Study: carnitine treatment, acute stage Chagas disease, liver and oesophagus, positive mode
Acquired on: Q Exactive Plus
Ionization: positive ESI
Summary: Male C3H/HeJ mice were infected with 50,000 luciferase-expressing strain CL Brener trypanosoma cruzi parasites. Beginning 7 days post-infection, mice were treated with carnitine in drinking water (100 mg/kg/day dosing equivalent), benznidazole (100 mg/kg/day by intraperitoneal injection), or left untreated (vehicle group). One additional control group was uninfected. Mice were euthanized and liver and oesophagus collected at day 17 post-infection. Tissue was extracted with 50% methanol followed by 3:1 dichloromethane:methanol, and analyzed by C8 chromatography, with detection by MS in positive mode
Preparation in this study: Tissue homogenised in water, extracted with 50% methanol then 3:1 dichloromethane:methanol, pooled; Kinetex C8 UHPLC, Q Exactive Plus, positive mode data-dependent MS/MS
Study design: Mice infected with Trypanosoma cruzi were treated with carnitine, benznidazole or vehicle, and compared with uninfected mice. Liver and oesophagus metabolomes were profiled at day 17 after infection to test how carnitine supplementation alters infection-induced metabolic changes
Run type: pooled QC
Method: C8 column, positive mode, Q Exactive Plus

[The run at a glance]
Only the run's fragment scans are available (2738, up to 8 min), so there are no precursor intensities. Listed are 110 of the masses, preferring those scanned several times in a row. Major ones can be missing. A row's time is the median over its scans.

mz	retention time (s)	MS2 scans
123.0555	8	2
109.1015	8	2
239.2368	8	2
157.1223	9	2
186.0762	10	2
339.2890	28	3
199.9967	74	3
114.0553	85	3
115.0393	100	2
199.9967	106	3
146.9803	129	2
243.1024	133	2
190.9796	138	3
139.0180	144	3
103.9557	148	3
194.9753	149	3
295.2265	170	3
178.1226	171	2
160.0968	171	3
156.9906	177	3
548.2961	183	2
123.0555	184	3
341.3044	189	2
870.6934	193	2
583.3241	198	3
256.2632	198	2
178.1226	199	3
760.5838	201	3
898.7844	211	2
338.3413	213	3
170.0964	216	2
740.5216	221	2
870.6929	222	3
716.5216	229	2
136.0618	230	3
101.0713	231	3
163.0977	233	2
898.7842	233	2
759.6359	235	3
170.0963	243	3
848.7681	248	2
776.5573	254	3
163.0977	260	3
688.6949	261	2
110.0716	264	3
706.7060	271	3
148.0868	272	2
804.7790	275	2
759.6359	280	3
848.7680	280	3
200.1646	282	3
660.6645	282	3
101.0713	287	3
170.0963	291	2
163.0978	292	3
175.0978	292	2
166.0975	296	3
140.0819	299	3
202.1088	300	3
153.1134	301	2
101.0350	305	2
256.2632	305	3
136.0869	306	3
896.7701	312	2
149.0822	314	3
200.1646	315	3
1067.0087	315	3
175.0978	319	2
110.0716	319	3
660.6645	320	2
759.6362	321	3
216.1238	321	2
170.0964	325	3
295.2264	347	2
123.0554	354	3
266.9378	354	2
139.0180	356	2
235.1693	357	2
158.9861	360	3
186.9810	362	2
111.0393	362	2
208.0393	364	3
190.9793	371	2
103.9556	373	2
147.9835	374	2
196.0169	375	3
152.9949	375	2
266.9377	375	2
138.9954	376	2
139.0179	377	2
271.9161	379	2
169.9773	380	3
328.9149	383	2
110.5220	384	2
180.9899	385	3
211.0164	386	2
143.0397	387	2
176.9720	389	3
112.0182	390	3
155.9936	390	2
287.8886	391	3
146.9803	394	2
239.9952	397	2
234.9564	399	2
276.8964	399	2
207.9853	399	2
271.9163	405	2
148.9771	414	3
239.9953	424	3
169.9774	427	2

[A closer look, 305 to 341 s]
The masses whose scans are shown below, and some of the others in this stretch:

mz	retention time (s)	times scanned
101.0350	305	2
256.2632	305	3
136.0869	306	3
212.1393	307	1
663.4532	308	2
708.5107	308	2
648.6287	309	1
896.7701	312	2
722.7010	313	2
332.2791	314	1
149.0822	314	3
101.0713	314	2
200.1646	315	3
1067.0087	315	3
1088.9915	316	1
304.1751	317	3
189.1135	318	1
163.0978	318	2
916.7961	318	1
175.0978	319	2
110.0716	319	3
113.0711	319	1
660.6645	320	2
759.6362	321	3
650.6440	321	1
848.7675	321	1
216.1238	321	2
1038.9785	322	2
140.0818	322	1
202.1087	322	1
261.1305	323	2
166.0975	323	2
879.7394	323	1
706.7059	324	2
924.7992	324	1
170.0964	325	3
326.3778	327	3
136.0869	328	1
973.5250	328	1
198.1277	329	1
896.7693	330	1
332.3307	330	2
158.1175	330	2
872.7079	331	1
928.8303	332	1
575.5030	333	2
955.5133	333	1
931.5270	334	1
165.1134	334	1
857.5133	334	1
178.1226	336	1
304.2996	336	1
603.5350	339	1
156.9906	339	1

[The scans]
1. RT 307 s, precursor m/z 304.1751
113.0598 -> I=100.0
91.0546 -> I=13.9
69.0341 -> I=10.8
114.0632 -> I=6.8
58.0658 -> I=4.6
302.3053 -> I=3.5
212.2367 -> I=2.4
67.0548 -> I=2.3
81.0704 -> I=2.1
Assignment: [M+NH4]+ of C14H22O6, probably C=C(C)C(=O)OCCOCCOCCOC(=O)C(=C)C. (p = 0.75). Class: Carboxylic acids and derivatives.
Peak assignments: 69.0341 = C4H5O+ from *C(=O)C(=C)C | 91.0546 = C7H7+ | 113.0598 = C6H9O2+ from *CCOC(=O)C(=C)C
Structure candidates for C14H22O6 [M+NH4]+, most likely first: C=C(C)C(=O)OCCOCCOCCOC(=O)C(=C)C (0.75) | something else (0.25)

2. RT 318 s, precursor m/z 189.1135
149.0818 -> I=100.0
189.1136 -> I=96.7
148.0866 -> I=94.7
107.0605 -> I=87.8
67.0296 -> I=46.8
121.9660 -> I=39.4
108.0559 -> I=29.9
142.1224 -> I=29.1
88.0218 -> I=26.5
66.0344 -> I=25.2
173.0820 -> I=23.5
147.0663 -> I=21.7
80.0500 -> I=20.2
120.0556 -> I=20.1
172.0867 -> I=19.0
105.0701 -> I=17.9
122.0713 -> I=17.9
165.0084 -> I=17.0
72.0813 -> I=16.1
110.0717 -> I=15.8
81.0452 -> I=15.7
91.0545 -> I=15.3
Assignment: Best ion formula, uncertain: C10H13N4+. A better scan would help confirm this. (p = 0.81).
Peak assignments: 66.0344 = C4H4N+ (C6H9N3 lost) | 67.0296 = C3H3N2+ (C7H10N2 lost) | 72.0813 = C4H10N+ (C6H3N3 lost) | 80.0500 = C5H6N+ (C5H7N3 lost) | 81.0452 = C4H5N2+ (C6H8N2 lost) | 91.0545 = C7H7+ (C3H6N4 lost) | 105.0701 = C8H9+ (C2H4N4 lost) | 107.0605 = C6H7N2+ (C4H6N2 lost) | 108.0559 = C5H6N3+ (C5H7N lost) | 110.0717 = C5H8N3+ (C5H5N lost) | 120.0556 = C6H6N3+ (C4H7N lost) | 122.0713 = C6H8N3+ (C4H5N lost) | 147.0663 = C7H7N4+ (C3H6 lost) | 148.0866 = C8H10N3+ (C2H3N lost) | 149.0818 = C7H9N4+ (C3H4 lost) | 172.0867 = C10H10N3+ (NH3 lost) | 173.0820 = C9H9N4+ (CH4 lost) | 189.1136 = precursor

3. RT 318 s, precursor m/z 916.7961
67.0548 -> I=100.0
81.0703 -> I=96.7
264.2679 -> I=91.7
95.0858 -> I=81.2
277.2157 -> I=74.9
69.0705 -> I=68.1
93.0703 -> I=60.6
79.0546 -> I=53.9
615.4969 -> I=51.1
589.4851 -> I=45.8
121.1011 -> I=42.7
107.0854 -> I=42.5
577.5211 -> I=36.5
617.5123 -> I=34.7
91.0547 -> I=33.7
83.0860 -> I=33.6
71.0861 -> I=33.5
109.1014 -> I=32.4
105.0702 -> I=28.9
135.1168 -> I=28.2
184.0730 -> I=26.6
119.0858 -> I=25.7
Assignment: Best ion formula, uncertain: C57H106NO7+. (p = 0.53).
Peak assignments: 67.0548 = C5H7+ | 69.0705 = C5H9+ | 71.0861 = C5H11+ | 79.0546 = C6H7+ | 81.0703 = C6H9+ | 83.0860 = C6H11+ | 91.0547 = C7H7+ | 93.0703 = C7H9+ | 95.0858 = C7H11+ | 105.0702 = C8H9+ | 107.0854 = C8H11+ | 109.1014 = C8H13+ | 119.0858 = C9H11+ | 121.1011 = C9H13+ | 135.1168 = C10H15+ | 577.5211 = C37H69O4+ | 589.4851 = C37H65O5+

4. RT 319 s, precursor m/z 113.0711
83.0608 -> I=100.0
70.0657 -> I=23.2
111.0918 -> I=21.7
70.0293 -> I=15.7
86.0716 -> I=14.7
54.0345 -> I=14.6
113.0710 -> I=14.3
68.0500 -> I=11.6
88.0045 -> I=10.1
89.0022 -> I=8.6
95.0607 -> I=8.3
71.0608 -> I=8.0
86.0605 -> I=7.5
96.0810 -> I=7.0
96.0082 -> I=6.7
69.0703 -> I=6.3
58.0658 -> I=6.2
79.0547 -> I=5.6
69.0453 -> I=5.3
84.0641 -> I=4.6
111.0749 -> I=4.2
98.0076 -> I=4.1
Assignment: C5H9N2O+; most likely C5H8N2O as [M+H]+. No structure assigned. (p = 0.72).
Peak assignments: 54.0345 = C3H4N+ (C2H5NO lost) | 58.0658 = C3H8N+ (C2HNO lost) | 68.0500 = C4H6N+ (CH3NO lost) | 69.0453 = C3H5N2+ (C2H4O lost) | 70.0293 = C3H4NO+ (C2H5N lost) | 70.0657 = C4H8N+ (HNCO lost) | 71.0608 = C3H7N2+ (C2H2O lost) | 83.0608 = C4H7N2+ (CH2O lost) | 86.0605 = C4H8NO+ (HCN lost) | 95.0607 = C5H7N2+ (H2O lost) | 113.0710 = precursor
Structure candidates for C5H8N2O [M+H]+, most likely first: 2H-pyrimidin-1-ylmethanol, OCN1C=CC=NC1 (0.05) | 3-(2-oxoethylamino)propanenitrile, N#CCCNCC=O (0.05) | something else (0.90)

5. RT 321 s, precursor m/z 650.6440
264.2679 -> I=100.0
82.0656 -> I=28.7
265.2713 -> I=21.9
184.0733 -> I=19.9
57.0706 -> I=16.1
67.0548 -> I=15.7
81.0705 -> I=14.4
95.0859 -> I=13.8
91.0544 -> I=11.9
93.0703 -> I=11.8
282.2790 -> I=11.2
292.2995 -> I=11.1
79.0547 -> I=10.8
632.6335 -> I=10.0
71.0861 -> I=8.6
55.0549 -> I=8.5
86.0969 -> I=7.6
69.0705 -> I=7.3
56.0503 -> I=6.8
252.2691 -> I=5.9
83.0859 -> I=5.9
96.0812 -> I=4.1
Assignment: Cer 18:1;O2/24:0, C42H83NO3, [M+H]+; ceramide by its class-specific fragments.
Peak assignments: 55.0549 = C4H7+ | 56.0503 = C3H6N+ | 57.0706 = C4H9+ | 67.0548 = C5H7+ | 69.0705 = C5H9+ | 71.0861 = C5H11+ | 79.0547 = C6H7+ | 81.0705 = C6H9+ | 82.0656 = C5H8N+ | 83.0859 = C6H11+ | 91.0544 = C7H7+ | 93.0703 = C7H9+ | 95.0859 = C7H11+ | 96.0812 = C6H10N+ | 252.2691 = C17H34N+ | 282.2790 = C18H36NO+ | 632.6335 = C42H82NO2+ (H2O lost)

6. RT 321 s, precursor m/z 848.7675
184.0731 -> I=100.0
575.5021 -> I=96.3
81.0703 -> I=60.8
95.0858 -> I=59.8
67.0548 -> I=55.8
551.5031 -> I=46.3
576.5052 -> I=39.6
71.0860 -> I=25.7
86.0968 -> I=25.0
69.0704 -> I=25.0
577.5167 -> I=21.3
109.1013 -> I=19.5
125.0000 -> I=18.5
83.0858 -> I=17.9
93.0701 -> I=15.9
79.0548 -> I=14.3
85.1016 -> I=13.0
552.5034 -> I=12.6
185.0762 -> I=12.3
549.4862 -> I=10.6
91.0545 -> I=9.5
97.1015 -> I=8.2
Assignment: Level 4: C53H102NO6+.
Peak assignments: 67.0548 = C5H7+ | 69.0704 = C5H9+ | 71.0860 = C5H11+ | 79.0548 = C6H7+ | 81.0703 = C6H9+ | 83.0858 = C6H11+ | 85.1016 = C6H13+ | 86.0968 = C5H12N+ | 91.0545 = C7H7+ | 93.0701 = C7H9+ | 95.0858 = C7H11+ | 97.1015 = C7H13+ | 109.1013 = C8H13+ | 551.5031 = C35H67O4+

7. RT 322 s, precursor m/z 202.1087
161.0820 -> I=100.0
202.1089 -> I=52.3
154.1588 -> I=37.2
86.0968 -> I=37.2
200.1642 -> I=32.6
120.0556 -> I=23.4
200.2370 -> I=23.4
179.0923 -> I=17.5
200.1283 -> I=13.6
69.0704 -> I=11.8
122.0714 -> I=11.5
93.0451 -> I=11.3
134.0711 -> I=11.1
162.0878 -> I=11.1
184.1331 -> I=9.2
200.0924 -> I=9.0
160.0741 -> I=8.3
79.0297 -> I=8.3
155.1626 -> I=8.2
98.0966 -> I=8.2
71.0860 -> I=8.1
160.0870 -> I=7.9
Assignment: Best ion formula, uncertain: C10H12N5+. A better scan would help confirm this.

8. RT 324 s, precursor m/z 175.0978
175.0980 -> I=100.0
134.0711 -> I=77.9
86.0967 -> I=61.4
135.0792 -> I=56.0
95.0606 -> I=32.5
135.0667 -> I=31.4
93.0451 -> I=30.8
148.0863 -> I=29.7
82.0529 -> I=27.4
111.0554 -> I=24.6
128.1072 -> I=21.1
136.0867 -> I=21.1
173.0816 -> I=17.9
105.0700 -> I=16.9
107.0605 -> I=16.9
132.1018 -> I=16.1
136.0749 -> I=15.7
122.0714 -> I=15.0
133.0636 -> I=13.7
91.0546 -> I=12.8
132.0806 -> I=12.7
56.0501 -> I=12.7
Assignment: The ion is C9H11N4+. (p = 0.99).
Peak assignments: 56.0501 = C3H6N+ (C6H5N3 lost) | 91.0546 = C7H7+ (C2H4N4 lost) | 93.0451 = C5H5N2+ (C4H6N2 lost) | 95.0606 = C5H7N2+ (C4H4N2 lost) | 107.0605 = C6H7N2+ (C3H4N2 lost) | 122.0714 = C6H8N3+ (C3H3N lost) | 133.0636 = C7H7N3+• | 134.0711 = C7H8N3+ (C2H3N lost) | 135.0667 = C6H7N4+ (C3H4 lost) | 135.0792 = C7H9N3+• | 136.0867 = C7H10N3+ (C2HN lost) | 148.0863 = C8H10N3+ (HCN lost) | 175.0980 = precursor

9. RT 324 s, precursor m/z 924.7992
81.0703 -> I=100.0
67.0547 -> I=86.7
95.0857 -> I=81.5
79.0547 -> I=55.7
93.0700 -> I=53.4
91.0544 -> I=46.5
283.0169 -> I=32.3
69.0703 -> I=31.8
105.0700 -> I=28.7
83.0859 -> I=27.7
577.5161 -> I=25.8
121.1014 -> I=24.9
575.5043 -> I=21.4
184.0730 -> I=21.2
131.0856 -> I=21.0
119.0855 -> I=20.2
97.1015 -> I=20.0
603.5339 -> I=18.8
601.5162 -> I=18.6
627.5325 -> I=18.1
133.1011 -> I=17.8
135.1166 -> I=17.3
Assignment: Best ion formula, uncertain: C59H106NO6+.
Peak assignments: 67.0547 = C5H7+ | 69.0703 = C5H9+ | 79.0547 = C6H7+ | 81.0703 = C6H9+ | 83.0859 = C6H11+ | 91.0544 = C7H7+ | 93.0700 = C7H9+ | 95.0857 = C7H11+ | 97.1015 = C7H13+ | 105.0700 = C8H9+ | 119.0855 = C9H11+ | 121.1014 = C9H13+ | 131.0856 = C10H11+ | 133.1011 = C10H13+ | 135.1166 = C10H15+ | 575.5043 = C37H67O4+

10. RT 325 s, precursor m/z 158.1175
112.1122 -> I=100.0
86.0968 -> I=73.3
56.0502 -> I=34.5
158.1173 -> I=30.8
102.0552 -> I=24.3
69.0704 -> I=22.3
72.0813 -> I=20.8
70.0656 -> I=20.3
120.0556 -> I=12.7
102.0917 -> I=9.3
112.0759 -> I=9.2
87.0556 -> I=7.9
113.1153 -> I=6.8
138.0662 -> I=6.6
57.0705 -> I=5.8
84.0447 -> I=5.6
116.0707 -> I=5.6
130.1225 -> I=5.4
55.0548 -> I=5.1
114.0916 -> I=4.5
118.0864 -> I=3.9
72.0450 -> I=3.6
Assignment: C8H16NO2+; most likely C8H15NO2 as [M+H]+. No structure assigned. (p = 0.86).
Peak assignments: 55.0548 = C4H7+ (C4H9NO2 lost) | 56.0502 = C3H6N+ (C5H10O2 lost) | 57.0705 = C4H9+ (C4H7NO2 lost) | 69.0704 = C5H9+ (C3H7NO2 lost) | 70.0656 = C4H8N+ (C4H8O2 lost) | 72.0813 = C4H10N+ (C4H6O2 lost) | 84.0447 = C4H6NO+ (C4H10O lost) | 86.0968 = C5H12N+ (C3H4O2 lost) | 102.0552 = C4H8NO2+ (C4H8 lost) | 102.0917 = C5H12NO+ (C3H4O lost) | 112.0759 = C6H10NO+ (C2H6O lost) | 112.1122 = C7H14N+ (CH2O2 lost) | 114.0916 = C6H12NO+ (C2H4O lost) | 116.0707 = C5H10NO2+ (C3H6 lost) | 130.1225 = C7H16NO+ (CO lost) | 158.1173 = precursor
Structure candidates for C8H15NO2 [M+H]+, most likely first: 2-(ethenylamino)-4-methylpentanoic acid, C=CNC(CC(C)C)C(=O)O (0.13) | 2-methyl-4-(2-methylpropyl)-1,3-oxazolidin-5-one, CC(C)CC1NC(C)OC1=O (0.04) | something else (0.83)

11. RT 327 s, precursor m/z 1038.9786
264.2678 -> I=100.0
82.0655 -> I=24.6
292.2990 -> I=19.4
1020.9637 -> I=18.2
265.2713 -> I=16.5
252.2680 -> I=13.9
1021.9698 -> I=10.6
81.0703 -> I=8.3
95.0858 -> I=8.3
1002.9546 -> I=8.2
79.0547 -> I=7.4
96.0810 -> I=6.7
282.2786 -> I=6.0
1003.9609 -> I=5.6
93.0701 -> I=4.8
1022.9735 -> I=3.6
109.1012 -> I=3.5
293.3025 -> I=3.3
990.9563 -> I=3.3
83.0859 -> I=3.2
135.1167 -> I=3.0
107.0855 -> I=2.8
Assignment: By mass alone: 96.0810 C6H10N+, 95.0858 C7H11+, 82.0655 C5H8N+, 81.0703 C6H9+, 79.0547 C6H7+.

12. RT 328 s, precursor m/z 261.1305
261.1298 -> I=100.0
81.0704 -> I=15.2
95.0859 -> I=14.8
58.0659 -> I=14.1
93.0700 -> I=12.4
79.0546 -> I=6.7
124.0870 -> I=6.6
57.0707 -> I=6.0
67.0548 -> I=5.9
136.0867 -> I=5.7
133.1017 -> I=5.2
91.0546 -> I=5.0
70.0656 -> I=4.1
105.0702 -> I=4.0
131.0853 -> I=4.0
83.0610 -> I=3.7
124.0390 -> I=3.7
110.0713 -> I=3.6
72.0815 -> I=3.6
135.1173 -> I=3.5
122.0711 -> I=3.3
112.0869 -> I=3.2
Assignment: By mass alone: 135.1173 C10H15+, 133.1017 C10H13+, 124.0870 C6H10N3+, 122.0711 C6H8N3+, 112.0869 C5H10N3+, 110.0713 C5H8N3+, 105.0702 C8H9+, 95.0859 C7H11+, 93.0700 C7H9+, 91.0546 C7H7+, 81.0704 C6H9+, 79.0546 C6H7+, 67.0548 C5H7+. Often a marker: 110.0713 (histidine immonium), 91.0546 (benzyl or tropylium); isomers are possible.

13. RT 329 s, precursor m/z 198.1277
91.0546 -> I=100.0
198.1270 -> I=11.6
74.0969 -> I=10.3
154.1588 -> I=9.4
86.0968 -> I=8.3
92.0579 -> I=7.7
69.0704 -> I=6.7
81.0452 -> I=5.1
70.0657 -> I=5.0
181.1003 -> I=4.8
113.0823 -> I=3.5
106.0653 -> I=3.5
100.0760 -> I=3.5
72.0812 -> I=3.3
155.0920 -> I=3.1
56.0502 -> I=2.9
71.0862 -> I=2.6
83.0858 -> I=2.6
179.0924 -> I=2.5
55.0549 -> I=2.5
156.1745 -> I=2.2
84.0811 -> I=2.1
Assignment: The ion is C14H16N+. (p = 1.00). Class: Benzene and substituted derivatives.
Peak assignments: 69.0704 = C5H9+ (C9H7N lost) | 70.0657 = C4H8N+ (C10H8 lost) | 91.0546 = C7H7+ (C7H9N lost) | 198.1270 = precursor

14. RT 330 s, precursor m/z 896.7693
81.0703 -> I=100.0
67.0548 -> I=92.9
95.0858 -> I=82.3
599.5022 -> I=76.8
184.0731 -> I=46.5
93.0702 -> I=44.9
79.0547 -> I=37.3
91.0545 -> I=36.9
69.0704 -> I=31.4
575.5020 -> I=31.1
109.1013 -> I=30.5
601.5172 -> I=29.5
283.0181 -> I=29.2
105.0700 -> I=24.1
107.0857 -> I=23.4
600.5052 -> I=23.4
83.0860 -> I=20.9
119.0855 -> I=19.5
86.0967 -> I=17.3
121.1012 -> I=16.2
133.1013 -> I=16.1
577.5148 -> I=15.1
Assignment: Formula only (level 4): ion C57H102NO6+; adduct uncertain.
Peak assignments: 67.0548 = C5H7+ | 69.0704 = C5H9+ | 79.0547 = C6H7+ | 81.0703 = C6H9+ | 83.0860 = C6H11+ | 86.0967 = C5H12N+ | 91.0545 = C7H7+ | 93.0702 = C7H9+ | 95.0858 = C7H11+ | 105.0700 = C8H9+ | 107.0857 = C8H11+ | 109.1013 = C8H13+ | 119.0855 = C9H11+ | 121.1012 = C9H13+ | 133.1013 = C10H13+

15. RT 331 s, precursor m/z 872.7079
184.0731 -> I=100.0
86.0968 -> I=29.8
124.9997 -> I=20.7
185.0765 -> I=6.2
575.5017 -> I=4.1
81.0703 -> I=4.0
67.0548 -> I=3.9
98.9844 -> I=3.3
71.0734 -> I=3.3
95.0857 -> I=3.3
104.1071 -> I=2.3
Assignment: [M+H]+ of PC 42:1, C50H98NO8P (rule-based lipid annotation).
Peak assignments: 81.0703 = C6H9+ | 86.0968 = C5H12N+ | 124.9997 = C2H6O4P+ | 184.0731 = C5H15NO4P+

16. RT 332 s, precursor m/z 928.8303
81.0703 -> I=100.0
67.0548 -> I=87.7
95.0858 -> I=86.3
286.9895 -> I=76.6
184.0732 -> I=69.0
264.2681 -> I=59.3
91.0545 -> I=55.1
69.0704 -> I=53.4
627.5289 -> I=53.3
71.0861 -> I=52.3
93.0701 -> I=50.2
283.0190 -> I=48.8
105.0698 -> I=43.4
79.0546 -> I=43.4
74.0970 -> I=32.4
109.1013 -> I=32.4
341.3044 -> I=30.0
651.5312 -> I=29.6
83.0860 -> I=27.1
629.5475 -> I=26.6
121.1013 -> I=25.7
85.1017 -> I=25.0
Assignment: By mass alone: 121.1013 C9H13+, 109.1013 C8H13+, 105.0698 C8H9+, 95.0858 C7H11+, 93.0701 C7H9+, 91.0545 C7H7+, 85.1017 C6H13+, 83.0860 C6H11+, 81.0703 C6H9+, 79.0546 C6H7+, 74.0970 C4H12N+, 71.0861 C5H11+, 69.0704 C5H9+, 67.0548 C5H7+. Often a marker: 91.0545 (benzyl or tropylium); isomers are possible.

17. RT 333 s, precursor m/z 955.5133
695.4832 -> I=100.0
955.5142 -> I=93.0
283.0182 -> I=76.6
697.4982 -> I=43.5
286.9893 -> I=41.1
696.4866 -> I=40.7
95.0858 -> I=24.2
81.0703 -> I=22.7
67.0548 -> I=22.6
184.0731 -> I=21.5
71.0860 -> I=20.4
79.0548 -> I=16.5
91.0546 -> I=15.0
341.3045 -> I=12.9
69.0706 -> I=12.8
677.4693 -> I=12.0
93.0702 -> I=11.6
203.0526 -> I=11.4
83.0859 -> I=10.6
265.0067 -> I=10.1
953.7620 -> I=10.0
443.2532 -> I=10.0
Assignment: By mass alone: 95.0858 C7H11+, 93.0702 C7H9+, 91.0546 C7H7+, 83.0859 C6H11+, 81.0703 C6H9+, 79.0548 C6H7+, 71.0860 C5H11+, 67.0548 C5H7+. Often a marker: 91.0546 (benzyl or tropylium); isomers are possible.

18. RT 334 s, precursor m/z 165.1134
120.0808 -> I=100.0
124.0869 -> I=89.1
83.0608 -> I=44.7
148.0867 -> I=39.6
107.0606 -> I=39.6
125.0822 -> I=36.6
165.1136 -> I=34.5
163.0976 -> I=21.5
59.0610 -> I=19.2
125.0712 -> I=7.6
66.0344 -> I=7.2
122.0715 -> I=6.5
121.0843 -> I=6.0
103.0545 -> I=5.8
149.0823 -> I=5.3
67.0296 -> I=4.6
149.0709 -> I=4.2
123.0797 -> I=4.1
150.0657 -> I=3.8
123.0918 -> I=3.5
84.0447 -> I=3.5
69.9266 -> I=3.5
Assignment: The ion is C8H13N4+. (p = 1.00).
Peak assignments: 59.0610 = C2H7N2+ (C6H6N2 lost) | 66.0344 = C4H4N+ (C4H9N3 lost) | 67.0296 = C3H3N2+ (C5H10N2 lost) | 83.0608 = C4H7N2+ (C4H6N2 lost) | 107.0606 = C6H7N2+ (C2H6N2 lost) | 122.0715 = C6H8N3+ (C2H5N lost) | 124.0869 = C6H10N3+ (C2H3N lost) | 125.0822 = C5H9N4+ (C3H4 lost) | 148.0867 = C8H10N3+ (NH3 lost) | 149.0823 = C7H9N4+ (CH4 lost) | 165.1136 = precursor

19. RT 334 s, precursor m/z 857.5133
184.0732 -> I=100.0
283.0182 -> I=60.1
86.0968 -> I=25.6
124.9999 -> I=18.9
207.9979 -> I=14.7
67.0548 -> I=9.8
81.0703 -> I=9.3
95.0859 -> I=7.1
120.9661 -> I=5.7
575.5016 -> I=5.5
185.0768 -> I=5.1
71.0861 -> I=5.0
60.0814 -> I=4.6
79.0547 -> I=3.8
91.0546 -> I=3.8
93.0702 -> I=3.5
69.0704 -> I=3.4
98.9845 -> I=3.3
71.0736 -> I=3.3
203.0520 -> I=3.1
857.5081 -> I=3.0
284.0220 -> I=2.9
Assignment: By mass alone: 95.0859 C7H11+, 86.0968 C5H12N+, 81.0703 C6H9+, 71.0861 C5H11+, 67.0548 C5H7+.

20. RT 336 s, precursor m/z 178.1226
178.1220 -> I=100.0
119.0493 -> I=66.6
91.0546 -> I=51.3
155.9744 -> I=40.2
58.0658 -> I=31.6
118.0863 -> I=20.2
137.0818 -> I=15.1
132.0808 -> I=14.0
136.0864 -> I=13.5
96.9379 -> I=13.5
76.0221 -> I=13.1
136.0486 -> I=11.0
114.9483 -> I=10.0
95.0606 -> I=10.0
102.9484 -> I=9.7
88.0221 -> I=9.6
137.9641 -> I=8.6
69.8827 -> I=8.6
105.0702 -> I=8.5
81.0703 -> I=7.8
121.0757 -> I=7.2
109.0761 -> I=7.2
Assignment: C11H16NO+; most likely C11H15NO as [M+H]+. No structure assigned.

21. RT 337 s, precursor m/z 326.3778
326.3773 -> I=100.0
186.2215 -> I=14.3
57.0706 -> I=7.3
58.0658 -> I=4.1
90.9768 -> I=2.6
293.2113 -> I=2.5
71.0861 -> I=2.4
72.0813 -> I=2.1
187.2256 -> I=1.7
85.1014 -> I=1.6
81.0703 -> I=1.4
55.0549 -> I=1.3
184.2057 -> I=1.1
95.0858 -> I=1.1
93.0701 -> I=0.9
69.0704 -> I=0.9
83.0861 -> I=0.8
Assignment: Didecyl-dimethylammonium, CCCCCCCCCC[N+](C)(C)CCCCCCCCCC or a close isomer (C22H48N, [M]+). (p = 0.93). Class: Organonitrogen compounds.
Peak assignments: 55.0549 = C4H7+ | 57.0706 = C4H9+ | 58.0658 = C3H8N+ | 69.0704 = C5H9+ | 71.0861 = C5H11+ | 72.0813 = C4H10N+ | 83.0861 = C6H11+ | 85.1014 = C6H13+ | 184.2057 = C12H26N+ (C10H22 lost) | 186.2215 = C12H28N+ (C10H20 lost) | 326.3773 = precursor

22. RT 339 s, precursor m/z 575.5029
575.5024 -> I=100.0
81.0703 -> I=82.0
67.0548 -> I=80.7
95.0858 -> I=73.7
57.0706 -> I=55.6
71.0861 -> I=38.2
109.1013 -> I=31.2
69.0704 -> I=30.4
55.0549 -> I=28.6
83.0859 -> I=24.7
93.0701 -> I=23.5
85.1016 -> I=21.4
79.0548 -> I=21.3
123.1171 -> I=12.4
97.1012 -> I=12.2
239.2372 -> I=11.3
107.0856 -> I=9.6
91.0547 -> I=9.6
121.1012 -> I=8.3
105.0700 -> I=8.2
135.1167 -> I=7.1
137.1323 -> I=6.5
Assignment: The ion is C37H67O4+. (p = 1.00). Class: Glycerolipids.
Peak assignments: 55.0549 = C4H7+ | 57.0706 = C4H9+ | 67.0548 = C5H7+ | 69.0704 = C5H9+ | 71.0861 = C5H11+ | 79.0548 = C6H7+ | 81.0703 = C6H9+ | 83.0859 = C6H11+ | 85.1016 = C6H13+ | 91.0547 = C7H7+ | 93.0701 = C7H9+ | 95.0858 = C7H11+ | 97.1012 = C7H13+ | 105.0700 = C8H9+ | 107.0856 = C8H11+ | 109.1013 = C8H13+ | 121.1012 = C9H13+ | 123.1171 = C9H15+ | 135.1167 = C10H15+ | 137.1323 = C10H17+ | 239.2372 = C16H31O+ | 575.5024 = precursor

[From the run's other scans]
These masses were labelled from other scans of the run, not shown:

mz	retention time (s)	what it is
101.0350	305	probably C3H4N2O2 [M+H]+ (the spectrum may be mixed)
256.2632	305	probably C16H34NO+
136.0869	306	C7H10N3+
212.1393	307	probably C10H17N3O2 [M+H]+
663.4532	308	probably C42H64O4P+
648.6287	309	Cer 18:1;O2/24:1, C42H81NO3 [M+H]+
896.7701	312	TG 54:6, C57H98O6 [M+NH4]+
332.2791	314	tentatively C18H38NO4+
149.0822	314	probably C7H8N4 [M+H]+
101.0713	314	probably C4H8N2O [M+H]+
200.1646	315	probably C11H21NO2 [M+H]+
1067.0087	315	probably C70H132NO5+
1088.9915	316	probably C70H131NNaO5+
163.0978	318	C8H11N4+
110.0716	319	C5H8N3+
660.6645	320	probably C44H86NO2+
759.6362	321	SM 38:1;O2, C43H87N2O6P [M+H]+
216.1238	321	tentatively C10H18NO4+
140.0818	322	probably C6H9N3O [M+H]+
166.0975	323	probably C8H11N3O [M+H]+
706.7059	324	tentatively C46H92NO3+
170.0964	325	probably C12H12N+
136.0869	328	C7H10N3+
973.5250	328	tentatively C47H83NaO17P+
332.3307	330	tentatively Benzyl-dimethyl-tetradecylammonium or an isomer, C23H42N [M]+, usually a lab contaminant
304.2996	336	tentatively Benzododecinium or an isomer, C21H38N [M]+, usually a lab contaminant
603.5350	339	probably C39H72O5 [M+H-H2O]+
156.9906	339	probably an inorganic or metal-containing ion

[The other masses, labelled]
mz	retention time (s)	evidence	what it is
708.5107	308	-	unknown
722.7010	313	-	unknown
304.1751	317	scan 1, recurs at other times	likely C=C(C)C(=O)OCCOCCOCCOC(=O)C(=C)C, C14H22O6 [M+NH4]+, usually a lab contaminant (perhaps background, or a peak's tail)
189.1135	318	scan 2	tentatively C10H13N4+
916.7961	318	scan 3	tentatively C57H106NO7+
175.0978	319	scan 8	C9H11N4+
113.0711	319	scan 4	probably C5H8N2O [M+H]+
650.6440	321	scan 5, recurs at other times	Cer 18:1;O2/24:0, C42H83NO3 [M+H]+ (perhaps background, or a peak's tail)
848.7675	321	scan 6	C53H102NO6+
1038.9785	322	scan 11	unknown
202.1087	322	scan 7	tentatively C10H12N5+
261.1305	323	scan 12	unknown
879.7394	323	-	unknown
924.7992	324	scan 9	tentatively C59H106NO6+
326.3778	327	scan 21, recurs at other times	Didecyl-dimethylammonium or an isomer, C22H48N [M]+, usually a lab contaminant (perhaps background, or a peak's tail)
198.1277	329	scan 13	C14H16N+
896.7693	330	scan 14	C57H102NO6+
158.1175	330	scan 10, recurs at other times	probably C8H15NO2 [M+H]+ (perhaps background, or a peak's tail)
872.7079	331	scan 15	PC 42:1, C50H98NO8P [M+H]+
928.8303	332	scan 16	unknown
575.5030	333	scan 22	C37H67O4+
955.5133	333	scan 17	unknown
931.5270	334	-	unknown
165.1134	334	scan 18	C8H13N4+
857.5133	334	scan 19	unknown
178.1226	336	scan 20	probably C11H15NO [M+H]+